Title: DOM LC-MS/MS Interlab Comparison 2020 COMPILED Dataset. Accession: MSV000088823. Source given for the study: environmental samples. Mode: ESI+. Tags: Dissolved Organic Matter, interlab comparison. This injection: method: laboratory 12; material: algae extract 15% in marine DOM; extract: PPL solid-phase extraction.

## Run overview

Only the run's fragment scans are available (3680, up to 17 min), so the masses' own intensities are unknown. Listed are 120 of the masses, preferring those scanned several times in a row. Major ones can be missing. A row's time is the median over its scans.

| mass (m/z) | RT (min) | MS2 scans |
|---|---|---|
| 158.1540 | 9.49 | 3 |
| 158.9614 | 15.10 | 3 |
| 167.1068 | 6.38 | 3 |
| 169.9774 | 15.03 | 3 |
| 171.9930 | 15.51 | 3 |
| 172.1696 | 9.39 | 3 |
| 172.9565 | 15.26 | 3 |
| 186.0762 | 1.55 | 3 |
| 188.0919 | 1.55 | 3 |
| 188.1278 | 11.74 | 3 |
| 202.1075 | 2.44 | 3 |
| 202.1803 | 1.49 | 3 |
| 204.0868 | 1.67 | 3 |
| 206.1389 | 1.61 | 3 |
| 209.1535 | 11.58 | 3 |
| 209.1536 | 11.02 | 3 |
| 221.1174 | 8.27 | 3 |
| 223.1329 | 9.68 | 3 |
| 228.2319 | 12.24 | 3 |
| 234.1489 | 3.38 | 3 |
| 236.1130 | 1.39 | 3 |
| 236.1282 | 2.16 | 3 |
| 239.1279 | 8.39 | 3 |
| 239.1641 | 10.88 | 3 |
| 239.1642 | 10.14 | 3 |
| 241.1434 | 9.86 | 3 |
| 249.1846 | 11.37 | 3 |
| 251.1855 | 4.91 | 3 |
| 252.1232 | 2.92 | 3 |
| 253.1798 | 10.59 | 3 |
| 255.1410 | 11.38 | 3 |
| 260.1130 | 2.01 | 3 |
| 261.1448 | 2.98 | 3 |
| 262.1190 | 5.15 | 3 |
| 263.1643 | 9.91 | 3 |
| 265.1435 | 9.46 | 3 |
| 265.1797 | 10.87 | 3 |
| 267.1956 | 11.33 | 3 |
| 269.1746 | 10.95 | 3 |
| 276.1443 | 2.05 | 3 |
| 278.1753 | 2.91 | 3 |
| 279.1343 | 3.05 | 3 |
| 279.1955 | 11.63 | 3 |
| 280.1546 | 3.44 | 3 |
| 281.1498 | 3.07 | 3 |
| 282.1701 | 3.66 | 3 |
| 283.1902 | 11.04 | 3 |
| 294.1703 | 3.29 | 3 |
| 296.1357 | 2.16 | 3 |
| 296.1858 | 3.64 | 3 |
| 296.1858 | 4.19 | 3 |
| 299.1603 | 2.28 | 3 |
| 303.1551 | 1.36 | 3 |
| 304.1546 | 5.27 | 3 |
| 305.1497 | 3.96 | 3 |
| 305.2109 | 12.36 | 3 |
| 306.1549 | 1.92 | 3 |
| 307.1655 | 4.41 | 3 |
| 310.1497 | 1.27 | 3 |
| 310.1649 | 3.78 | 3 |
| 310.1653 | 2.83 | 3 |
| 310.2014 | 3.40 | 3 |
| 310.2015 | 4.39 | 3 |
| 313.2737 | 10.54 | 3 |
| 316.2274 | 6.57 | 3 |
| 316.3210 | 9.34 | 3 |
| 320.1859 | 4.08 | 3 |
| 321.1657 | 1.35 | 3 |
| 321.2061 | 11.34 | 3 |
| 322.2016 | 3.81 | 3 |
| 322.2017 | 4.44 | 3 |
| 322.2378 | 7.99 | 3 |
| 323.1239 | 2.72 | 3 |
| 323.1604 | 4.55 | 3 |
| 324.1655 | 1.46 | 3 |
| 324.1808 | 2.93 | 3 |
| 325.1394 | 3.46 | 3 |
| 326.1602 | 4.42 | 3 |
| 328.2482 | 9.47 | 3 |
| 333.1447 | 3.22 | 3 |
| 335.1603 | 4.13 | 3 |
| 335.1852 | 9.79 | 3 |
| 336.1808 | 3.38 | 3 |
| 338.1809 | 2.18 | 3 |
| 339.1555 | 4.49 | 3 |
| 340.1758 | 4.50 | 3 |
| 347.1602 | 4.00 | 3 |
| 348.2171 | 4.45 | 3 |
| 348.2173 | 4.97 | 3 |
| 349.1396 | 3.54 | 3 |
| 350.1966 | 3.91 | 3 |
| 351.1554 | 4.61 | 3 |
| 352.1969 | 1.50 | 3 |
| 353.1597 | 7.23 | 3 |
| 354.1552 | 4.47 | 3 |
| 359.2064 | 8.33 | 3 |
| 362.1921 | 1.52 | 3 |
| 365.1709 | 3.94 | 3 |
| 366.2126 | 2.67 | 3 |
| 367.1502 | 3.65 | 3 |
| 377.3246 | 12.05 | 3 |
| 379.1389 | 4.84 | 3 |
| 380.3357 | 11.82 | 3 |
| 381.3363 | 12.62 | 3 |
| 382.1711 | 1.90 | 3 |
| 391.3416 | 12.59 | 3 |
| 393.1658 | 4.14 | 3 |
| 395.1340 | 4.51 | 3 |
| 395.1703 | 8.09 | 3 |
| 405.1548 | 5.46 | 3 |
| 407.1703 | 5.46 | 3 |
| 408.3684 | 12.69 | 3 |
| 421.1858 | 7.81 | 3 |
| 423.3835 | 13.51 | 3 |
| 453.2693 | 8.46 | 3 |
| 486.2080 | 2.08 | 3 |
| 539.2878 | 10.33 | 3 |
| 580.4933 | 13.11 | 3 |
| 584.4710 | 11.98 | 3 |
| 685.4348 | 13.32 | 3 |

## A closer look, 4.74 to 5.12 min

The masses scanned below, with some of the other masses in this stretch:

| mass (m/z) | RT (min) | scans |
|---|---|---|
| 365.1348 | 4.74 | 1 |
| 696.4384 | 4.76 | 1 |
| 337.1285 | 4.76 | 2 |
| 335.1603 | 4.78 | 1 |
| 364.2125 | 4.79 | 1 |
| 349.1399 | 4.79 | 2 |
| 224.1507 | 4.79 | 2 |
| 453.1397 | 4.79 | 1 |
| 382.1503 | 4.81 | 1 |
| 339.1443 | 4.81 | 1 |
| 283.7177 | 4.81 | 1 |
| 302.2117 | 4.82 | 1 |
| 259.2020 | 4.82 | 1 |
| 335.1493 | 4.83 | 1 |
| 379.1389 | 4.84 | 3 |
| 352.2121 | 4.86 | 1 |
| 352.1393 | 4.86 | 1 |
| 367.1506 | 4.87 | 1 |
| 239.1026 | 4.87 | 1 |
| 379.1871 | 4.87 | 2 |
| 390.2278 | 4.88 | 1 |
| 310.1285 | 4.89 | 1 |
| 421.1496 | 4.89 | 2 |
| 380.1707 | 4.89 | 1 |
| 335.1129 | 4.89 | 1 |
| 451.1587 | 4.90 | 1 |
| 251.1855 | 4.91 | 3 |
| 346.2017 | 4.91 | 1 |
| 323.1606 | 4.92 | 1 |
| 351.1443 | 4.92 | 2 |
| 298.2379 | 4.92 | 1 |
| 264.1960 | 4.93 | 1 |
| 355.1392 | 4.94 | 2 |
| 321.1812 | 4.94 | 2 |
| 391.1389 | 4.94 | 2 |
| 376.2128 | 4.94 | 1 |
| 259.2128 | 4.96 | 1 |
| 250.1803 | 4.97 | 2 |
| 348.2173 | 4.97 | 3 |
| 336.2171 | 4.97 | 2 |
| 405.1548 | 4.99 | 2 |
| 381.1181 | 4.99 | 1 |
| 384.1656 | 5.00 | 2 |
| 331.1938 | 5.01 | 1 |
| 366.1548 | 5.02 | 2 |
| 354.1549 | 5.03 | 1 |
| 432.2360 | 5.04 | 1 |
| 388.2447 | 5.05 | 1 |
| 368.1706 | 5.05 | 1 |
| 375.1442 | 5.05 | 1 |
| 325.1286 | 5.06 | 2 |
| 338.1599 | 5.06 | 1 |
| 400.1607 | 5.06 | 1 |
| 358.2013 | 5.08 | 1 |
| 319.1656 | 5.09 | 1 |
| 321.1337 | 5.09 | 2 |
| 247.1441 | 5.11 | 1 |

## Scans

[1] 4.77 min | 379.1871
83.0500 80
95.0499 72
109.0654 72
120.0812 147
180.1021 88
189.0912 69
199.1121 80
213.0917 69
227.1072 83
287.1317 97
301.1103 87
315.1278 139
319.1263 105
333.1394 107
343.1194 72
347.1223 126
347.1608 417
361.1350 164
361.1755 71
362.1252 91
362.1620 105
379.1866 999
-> Mass differences fit NH3 to 362.1620, CH4O to 347.1608. Fragments with one fitting formula: 120.0812 C8H10N+, 109.0654 C7H9O+, 95.0499 C6H7O+, 83.0500 C5H7O+. Commonly read as 120.0812 (phenylalanine immonium), though other structures fit. No formula scored well. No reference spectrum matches.

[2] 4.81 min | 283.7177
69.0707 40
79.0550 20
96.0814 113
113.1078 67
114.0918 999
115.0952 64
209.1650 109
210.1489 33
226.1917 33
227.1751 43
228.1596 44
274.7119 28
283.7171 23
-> No formula scored well. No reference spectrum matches.

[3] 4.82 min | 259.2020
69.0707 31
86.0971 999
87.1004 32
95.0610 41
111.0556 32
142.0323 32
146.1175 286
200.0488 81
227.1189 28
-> Likely Leu-leu-ome, COC(=O)C(CC(C)C)NC(=O)C(N)CC(C)C or a close isomer (C13H26N2O3, [M+H]+). Estimated probability 0.76. Class: Carboxylic acids and derivatives.
Fragment ions:
m/z 146.1175 C7H16NO2+
m/z 95.0610 C5H7N2+
m/z 86.0971 C5H12N+
Chance of each structure for C13H26N2O3 [M+H]+:
Leu-leu-ome, COC(=O)C(CC(C)C)NC(=O)C(N)CC(C)C (0.29)
other (0.71)

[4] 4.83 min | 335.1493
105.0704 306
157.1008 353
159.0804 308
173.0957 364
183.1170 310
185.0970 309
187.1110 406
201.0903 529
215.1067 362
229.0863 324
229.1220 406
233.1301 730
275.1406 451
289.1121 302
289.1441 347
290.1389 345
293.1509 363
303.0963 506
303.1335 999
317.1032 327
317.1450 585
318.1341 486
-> Mass differences fit CH2O2 to 289.1441, C6H10O5 to 173.0957. Fragments with one fitting formula: 105.0704 C8H9+. No formula scored well. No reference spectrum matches.

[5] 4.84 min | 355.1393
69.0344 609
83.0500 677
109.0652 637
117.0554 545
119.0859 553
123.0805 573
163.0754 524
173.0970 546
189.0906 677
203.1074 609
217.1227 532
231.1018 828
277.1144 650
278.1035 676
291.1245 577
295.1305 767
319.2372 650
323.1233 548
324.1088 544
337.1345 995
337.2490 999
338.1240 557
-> C17H23O8+; most likely C17H22O8 as [M+H]+. No structure assigned. Estimated probability 0.95.
Fragment ions:
m/z 291.1245 C16H19O5+ loss of CH2O2 + H2O
m/z 231.1018 C14H15O3+
m/z 217.1227 C14H17O2+
m/z 203.1074 C13H15O2+
m/z 189.0906 C12H13O2+
m/z 173.0970 C12H13O+
m/z 163.0754 C10H11O2+
m/z 119.0859 C9H11+
m/z 117.0554 C5H9O3+
m/z 109.0652 C7H9O+
m/z 83.0500 C5H7O+
m/z 69.0344 C4H5O+

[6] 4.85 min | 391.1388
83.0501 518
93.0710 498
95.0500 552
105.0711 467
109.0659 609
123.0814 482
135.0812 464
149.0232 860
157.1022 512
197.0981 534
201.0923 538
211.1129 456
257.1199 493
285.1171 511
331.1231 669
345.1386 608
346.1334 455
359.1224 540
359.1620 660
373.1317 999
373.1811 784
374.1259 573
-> Tentative composition C20H23O8+. Estimated probability 0.88.
Fragment ions:
m/z 211.1129 C15H15O+
m/z 201.0923 C13H13O2+
m/z 157.1022 C12H13+
m/z 149.0232 C8H5O3+
m/z 135.0812 C9H11O+
m/z 109.0659 C7H9O+
m/z 105.0711 C8H9+
m/z 95.0500 C6H7O+
m/z 93.0710 C7H9+
m/z 83.0501 C5H7O+
Chance of each structure for C20H22O8 [M+H]+:
Cordyanhydride A, CCC=CC1=C(CC(CC)CC2=C(CCC(=O)O)C(=O)OC2=O)C(=O)OC1=O (0.11)
other (0.89)

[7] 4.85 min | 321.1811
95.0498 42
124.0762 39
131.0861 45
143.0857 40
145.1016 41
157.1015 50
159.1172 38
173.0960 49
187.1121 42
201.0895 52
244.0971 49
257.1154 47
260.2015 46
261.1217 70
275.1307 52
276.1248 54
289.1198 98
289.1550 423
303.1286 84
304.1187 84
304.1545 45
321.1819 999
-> Tentative composition C17H25N2O4+. A better scan would help confirm this. Estimated probability 0.72.
Fragment ions:
m/z 321.1819 C17H25N2O4+ (precursor)
m/z 304.1545 C17H22NO4+ loss of NH3
m/z 289.1550 C16H21N2O3+ loss of CH4O
m/z 276.1248 C15H18NO4+ loss of C2H7N
m/z 244.0971 C14H14NO3+
m/z 187.1121 C13H15O+
m/z 173.0960 C12H13O+
m/z 159.1172 C12H15+
m/z 157.1015 C12H13+
m/z 145.1016 C11H13+
m/z 143.0857 C11H11+
m/z 131.0861 C10H11+
m/z 124.0762 C7H10NO+
m/z 95.0498 C6H7O+

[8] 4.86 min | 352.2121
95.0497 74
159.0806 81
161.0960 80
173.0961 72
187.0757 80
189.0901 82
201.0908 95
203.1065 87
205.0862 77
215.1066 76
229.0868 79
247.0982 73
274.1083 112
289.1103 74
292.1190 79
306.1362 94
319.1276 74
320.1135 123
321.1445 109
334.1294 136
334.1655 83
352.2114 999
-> C19H30NO5+; most likely C19H26O5 as [M+NH4]+. No structure assigned.

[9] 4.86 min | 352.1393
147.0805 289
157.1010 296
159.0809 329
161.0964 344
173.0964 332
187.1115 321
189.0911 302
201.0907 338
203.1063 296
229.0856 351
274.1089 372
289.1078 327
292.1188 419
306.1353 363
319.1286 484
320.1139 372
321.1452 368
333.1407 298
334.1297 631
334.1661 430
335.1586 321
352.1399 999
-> Tentative composition C17H22NO7+. Estimated probability 0.79.
Fragment ions:
m/z 352.1399 C17H22NO7+ (precursor)
m/z 334.1297 C17H20NO6+ loss of H2O
m/z 320.1139 C16H18NO6+ loss of CH4O
m/z 306.1353 C16H20NO5+ loss of CH2O2
m/z 292.1188 C15H18NO5+ loss of C2H4O2
m/z 289.1078 C16H17O5+ loss of CH5NO2
m/z 274.1089 C15H16NO4+ loss of C2H6O3
m/z 203.1063 C13H15O2+
m/z 201.0907 C13H13O2+
m/z 189.0911 C12H13O2+
m/z 187.1115 C13H15O+
m/z 173.0964 C12H13O+
m/z 161.0964 C11H13O+
m/z 159.0809 C11H11O+
m/z 157.1010 C12H13+
m/z 147.0805 C10H11O+

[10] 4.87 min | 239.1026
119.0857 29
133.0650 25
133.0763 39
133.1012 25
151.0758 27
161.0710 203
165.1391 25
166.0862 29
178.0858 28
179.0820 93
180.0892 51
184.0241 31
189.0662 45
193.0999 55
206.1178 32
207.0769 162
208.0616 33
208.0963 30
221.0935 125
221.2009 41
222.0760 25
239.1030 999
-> C11H15N2O4+; most likely C11H14N2O4 as [M+H]+. No structure assigned. Estimated probability 0.94.
Fragment ions:
m/z 239.1030 C11H15N2O4+ (precursor)
m/z 222.0760 C11H12NO4+ loss of NH3
m/z 221.0935 C11H13N2O3+ loss of H2O
m/z 208.0616 C10H10NO4+ loss of CH5N
m/z 207.0769 C10H11N2O3+ loss of CH4O
m/z 189.0662 C10H9N2O2+
m/z 180.0892 C9H12N2O2+•
m/z 179.0820 C9H11N2O2+ loss of C2H4O2
m/z 178.0858 C10H12NO2+ loss of CH3NO2
m/z 166.0862 C9H12NO2+ loss of C2H3NO2
m/z 161.0710 C9H9N2O+ loss of C2H6O3
m/z 151.0758 C9H11O2+ loss of C2H4N2O2
m/z 133.0763 C8H9N2+
m/z 133.0650 C9H9O+
m/z 119.0857 C9H11+
Chance of each structure for C11H14N2O4 [M+H]+:
3-[5-(3-methoxy-3-oxopropyl)pyrazin-2-yl]propanoic acid, COC(=O)CCc1cnc(CCC(=O)O)cn1 (0.11)
other (0.89)

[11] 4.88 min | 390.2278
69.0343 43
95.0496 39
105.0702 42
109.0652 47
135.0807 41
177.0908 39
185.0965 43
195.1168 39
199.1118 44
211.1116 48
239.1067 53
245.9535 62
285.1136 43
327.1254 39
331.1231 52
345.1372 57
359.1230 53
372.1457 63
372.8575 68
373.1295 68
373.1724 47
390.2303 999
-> Tentative composition C22H32NO5+. Estimated probability 0.89.
Fragment ions:
m/z 390.2303 C22H32NO5+ (precursor)
m/z 211.1116 C15H15O+
m/z 199.1118 C14H15O+
m/z 195.1168 C15H15+
m/z 185.0965 C13H13O+
m/z 177.0908 C11H13O2+
m/z 135.0807 C9H11O+
m/z 109.0652 C7H9O+
m/z 105.0702 C8H9+
m/z 95.0496 C6H7O+
m/z 69.0343 C4H5O+

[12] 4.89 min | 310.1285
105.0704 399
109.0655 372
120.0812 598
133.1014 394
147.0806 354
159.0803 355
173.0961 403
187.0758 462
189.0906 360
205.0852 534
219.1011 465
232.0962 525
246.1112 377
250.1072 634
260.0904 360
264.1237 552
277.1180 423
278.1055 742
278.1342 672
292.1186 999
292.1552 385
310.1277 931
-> The ion is C15H20NO6+. Estimated probability 0.97.
Fragment ions:
m/z 310.1277 C15H20NO6+ (precursor)
m/z 292.1186 C15H18NO5+ loss of H2O
m/z 264.1237 C14H18NO4+ loss of CH2O2
m/z 250.1072 C13H16NO4+ loss of C2H4O2
m/z 189.0906 C12H13O2+
m/z 187.0758 C12H11O2+
m/z 173.0961 C12H13O+
m/z 159.0803 C11H11O+
m/z 147.0806 C10H11O+
m/z 120.0812 C8H10N+
m/z 109.0655 C7H9O+
m/z 105.0704 C8H9+

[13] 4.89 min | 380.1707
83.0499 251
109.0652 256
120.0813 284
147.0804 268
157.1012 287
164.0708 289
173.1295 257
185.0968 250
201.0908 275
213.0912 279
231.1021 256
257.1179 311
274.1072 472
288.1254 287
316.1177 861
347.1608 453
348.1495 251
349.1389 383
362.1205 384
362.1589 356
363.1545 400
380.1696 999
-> The ion is C19H26NO7+. Estimated probability 0.99.
Fragment ions:
m/z 380.1696 C19H26NO7+ (precursor)
m/z 316.1177 C17H18NO5+
m/z 274.1072 C15H16NO4+
m/z 257.1179 C16H17O3+
m/z 231.1021 C14H15O3+
m/z 213.0912 C14H13O2+
m/z 201.0908 C13H13O2+
m/z 185.0968 C13H13O+
m/z 164.0708 C9H10NO2+
m/z 157.1012 C12H13+
m/z 147.0804 C10H11O+
m/z 109.0652 C7H9O+
m/z 83.0499 C5H7O+

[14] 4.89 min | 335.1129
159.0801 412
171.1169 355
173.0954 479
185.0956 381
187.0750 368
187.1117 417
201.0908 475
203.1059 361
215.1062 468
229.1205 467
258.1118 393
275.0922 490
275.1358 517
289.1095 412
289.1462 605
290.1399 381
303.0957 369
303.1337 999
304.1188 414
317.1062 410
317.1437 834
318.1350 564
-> Tentative composition C17H19O7+. Another ion of the same compound would help confirm this.

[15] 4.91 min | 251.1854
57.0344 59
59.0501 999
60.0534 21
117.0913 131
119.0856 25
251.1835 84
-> Tentatively Tetrapropylene glycol, CC(O)COC(C)COC(C)COC(C)CO (C12H26O5, [M+H]+). Estimated probability 0.53. Class: Organooxygen compounds.
Fragment ions:
m/z 251.1835 C12H27O5+ (precursor)
m/z 117.0913 C6H13O2+
m/z 59.0501 C3H7O+
m/z 57.0344 C3H5O+
Chance of each structure for C12H26O5 [M+H]+:
Tetrapropylene glycol, CC(O)COC(C)COC(C)COC(C)CO (0.53)
CC(O)COCC(C)OC(C)COCC(C)O (0.07)
1-[2-[2-(2-hydroxypropoxy)propoxy]propoxy]propan-2-ol, CC(O)COCC(C)OCC(C)OCC(C)O (0.06)
3-[3-[3-(3-hydroxypropoxy)propoxy]propoxy]propan-1-ol, OCCCOCCCOCCCOCCCO (0.04)
other (0.30)

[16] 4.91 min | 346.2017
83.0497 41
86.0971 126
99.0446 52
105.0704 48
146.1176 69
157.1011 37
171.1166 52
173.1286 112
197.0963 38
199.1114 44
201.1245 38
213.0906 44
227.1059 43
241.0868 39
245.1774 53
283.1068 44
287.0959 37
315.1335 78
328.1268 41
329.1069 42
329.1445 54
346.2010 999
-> Tentative composition C20H28NO4+. Estimated probability 0.72.
Fragment ions:
m/z 346.2010 C20H28NO4+ (precursor)
m/z 245.1774 C16H23NO+•
m/z 199.1114 C14H15O+
m/z 197.0963 C14H13O+
m/z 171.1166 C13H15+
m/z 157.1011 C12H13+
m/z 146.1176 C7H16NO2+
m/z 105.0704 C8H9+
m/z 99.0446 C5H7O2+
m/z 86.0971 C5H12N+
m/z 83.0497 C5H7O+

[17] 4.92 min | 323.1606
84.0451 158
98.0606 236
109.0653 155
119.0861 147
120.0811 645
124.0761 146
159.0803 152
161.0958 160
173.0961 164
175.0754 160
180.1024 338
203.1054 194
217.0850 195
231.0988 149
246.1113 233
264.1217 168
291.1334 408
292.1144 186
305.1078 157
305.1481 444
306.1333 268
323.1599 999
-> Tentative composition C16H23N2O5+. Estimated probability 0.82.
Fragment ions:
m/z 323.1599 C16H23N2O5+ (precursor)
m/z 231.0988 C9H15N2O5+ loss of C7H8
m/z 180.1024 C10H14NO2+
m/z 175.0754 C11H11O2+
m/z 173.0961 C12H13O+
m/z 161.0958 C11H13O+
m/z 159.0803 C11H11O+
m/z 124.0761 C7H10NO+
m/z 120.0811 C8H10N+
m/z 119.0861 C9H11+
m/z 109.0653 C7H9O+
m/z 98.0606 C5H8NO+
m/z 84.0451 C4H6NO+

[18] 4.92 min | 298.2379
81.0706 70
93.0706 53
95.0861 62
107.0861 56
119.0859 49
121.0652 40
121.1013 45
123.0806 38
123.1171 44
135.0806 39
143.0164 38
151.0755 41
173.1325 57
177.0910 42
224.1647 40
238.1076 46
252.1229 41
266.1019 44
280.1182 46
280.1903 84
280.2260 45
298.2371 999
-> Tentative composition C17H32NO3+. Estimated probability 0.84.
Fragment ions:
m/z 298.2371 C17H32NO3+ (precursor)
m/z 224.1647 C13H22NO2+ loss of C4H10O
m/z 151.0755 C9H11O2+
m/z 135.0806 C9H11O+
m/z 123.1171 C9H15+
m/z 121.0652 C8H9O+
m/z 119.0859 C9H11+
m/z 107.0861 C8H11+
m/z 95.0861 C7H11+
m/z 93.0706 C7H9+
m/z 81.0706 C6H9+

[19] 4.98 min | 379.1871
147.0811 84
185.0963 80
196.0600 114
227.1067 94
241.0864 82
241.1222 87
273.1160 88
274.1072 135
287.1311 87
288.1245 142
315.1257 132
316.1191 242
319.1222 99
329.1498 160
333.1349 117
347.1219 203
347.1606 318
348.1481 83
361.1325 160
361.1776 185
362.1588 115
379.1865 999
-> Mass differences fit H2O to 361.1776, C3H9NO2 to 288.1245. No formula scored well. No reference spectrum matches.

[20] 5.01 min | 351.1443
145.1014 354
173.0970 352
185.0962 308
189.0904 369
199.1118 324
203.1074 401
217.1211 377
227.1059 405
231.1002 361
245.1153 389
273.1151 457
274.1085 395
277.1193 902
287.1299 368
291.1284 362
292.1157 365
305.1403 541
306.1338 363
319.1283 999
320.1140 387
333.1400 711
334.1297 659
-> Mass differences fit CH2O2 to 305.1403, CH2O2 + H2O to 287.1299. Fragments with one fitting formula: 145.1014 C11H13+. No formula scored well. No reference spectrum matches.

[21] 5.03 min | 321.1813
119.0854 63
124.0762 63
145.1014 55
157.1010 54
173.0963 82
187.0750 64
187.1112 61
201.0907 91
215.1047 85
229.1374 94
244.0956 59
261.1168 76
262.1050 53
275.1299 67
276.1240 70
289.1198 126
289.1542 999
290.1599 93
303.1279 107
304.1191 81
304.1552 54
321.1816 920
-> Tentative composition C17H25N2O4+. A better scan would help confirm this.

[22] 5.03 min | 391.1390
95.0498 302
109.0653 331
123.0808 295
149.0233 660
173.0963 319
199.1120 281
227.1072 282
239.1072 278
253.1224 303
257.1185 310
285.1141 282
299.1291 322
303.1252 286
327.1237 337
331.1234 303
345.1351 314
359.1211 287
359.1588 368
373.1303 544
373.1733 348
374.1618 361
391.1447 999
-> C20H23O8+; most likely C20H22O8 as [M+H]+. No structure assigned. Estimated probability 0.83.
Fragment ions:
m/z 373.1303 C20H21O7+ loss of H2O
m/z 345.1351 C19H21O6+ loss of CH2O2
m/z 327.1237 C19H19O5+ loss of CH2O2 + H2O
m/z 299.1291 C18H19O4+ loss of C2H4O4
m/z 285.1141 C17H17O4+
m/z 257.1185 C16H17O3+
m/z 253.1224 C17H17O2+
m/z 239.1072 C16H15O2+
m/z 227.1072 C15H15O2+
m/z 199.1120 C14H15O+
m/z 173.0963 C12H13O+
m/z 149.0233 C8H5O3+
m/z 109.0653 C7H9O+
m/z 95.0498 C6H7O+

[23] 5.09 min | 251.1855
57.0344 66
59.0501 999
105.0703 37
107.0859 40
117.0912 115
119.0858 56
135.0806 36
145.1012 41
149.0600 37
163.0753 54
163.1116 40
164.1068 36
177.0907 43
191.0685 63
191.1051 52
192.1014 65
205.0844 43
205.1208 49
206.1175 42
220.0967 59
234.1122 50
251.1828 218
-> Tentatively Tetrapropylene glycol, CC(O)COC(C)COC(C)COC(C)CO (C12H26O5, [M+H]+). Estimated probability 0.50.
Fragment ions:
m/z 119.0858 C9H11+
m/z 117.0912 C6H13O2+
m/z 107.0859 C8H11+
m/z 59.0501 C3H7O+
m/z 57.0344 C3H5O+
Chance of each structure for C12H26O5 [M+H]+:
Tetrapropylene glycol, CC(O)COC(C)COC(C)COC(C)CO (0.50)
CC(O)COC(C)COCC(C)OCC(C)O (0.05)
other (0.45)

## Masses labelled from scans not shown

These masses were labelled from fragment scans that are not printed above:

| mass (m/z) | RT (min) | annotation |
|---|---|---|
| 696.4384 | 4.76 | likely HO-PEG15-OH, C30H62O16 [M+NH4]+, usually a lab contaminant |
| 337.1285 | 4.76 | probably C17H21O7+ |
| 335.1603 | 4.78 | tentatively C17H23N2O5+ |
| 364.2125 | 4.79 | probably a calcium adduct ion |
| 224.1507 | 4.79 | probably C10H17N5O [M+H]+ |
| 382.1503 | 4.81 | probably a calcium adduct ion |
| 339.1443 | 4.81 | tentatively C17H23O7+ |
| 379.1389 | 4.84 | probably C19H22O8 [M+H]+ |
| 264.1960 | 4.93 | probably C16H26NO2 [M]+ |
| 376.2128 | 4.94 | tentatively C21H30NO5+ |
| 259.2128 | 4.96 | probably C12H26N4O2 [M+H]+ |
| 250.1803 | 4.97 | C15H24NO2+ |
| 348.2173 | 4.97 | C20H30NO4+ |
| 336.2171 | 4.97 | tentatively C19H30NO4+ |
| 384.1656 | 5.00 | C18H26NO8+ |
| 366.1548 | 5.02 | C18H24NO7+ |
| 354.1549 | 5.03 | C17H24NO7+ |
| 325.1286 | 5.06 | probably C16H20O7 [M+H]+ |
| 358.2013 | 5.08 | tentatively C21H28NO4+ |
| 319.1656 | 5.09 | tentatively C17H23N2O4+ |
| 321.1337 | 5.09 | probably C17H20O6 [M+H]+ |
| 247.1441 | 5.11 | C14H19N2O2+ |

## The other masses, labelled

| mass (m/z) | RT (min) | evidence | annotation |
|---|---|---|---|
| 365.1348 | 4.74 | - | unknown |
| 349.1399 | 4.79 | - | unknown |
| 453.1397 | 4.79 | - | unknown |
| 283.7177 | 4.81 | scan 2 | unknown |
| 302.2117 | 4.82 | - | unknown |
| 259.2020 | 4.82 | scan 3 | likely Leu-leu-ome or an isomer, C13H26N2O3 [M+H]+ |
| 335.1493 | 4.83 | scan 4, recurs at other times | unknown (perhaps background, or a peak's tail) |
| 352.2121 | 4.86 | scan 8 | probably C19H26O5 [M+NH4]+ |
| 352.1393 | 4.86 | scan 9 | tentatively C17H22NO7+ |
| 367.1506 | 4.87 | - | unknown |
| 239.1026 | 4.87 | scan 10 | probably C11H14N2O4 [M+H]+ |
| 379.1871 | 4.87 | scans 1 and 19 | unknown |
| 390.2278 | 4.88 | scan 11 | tentatively C22H32NO5+ |
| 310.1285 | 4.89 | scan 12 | C15H20NO6+ |
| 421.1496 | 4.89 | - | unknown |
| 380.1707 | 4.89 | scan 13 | C19H26NO7+ |
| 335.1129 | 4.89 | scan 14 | tentatively C17H19O7+ |
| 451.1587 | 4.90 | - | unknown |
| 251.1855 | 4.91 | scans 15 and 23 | tentatively Tetrapropylene glycol, C12H26O5 [M+H]+, usually a lab contaminant |
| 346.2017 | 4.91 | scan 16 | tentatively C20H28NO4+ |
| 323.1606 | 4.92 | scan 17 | tentatively C16H23N2O5+ |
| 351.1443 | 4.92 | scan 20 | unknown |
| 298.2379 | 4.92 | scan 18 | tentatively C17H32NO3+ |
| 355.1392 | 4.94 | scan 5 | probably C17H22O8 [M+H]+ |
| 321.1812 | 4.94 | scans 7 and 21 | tentatively C17H25N2O4+ |
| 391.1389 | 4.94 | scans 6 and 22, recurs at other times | probably C20H22O8 [M+H]+ (perhaps background, or a peak's tail) |
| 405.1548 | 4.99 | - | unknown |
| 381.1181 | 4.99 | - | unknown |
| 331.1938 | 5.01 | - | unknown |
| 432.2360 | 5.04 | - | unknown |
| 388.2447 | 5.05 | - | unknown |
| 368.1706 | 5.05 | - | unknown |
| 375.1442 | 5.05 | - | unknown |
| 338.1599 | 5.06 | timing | probably [M+NH4]+ of the molecule that gives 321.1337 (C17H20O6) |
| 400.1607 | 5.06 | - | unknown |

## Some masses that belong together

- At 5.09 min, 2 masses probably come from one molecule, C17H20O6: 321.1337 [M+H]+ and 338.1599 [M+NH4]+.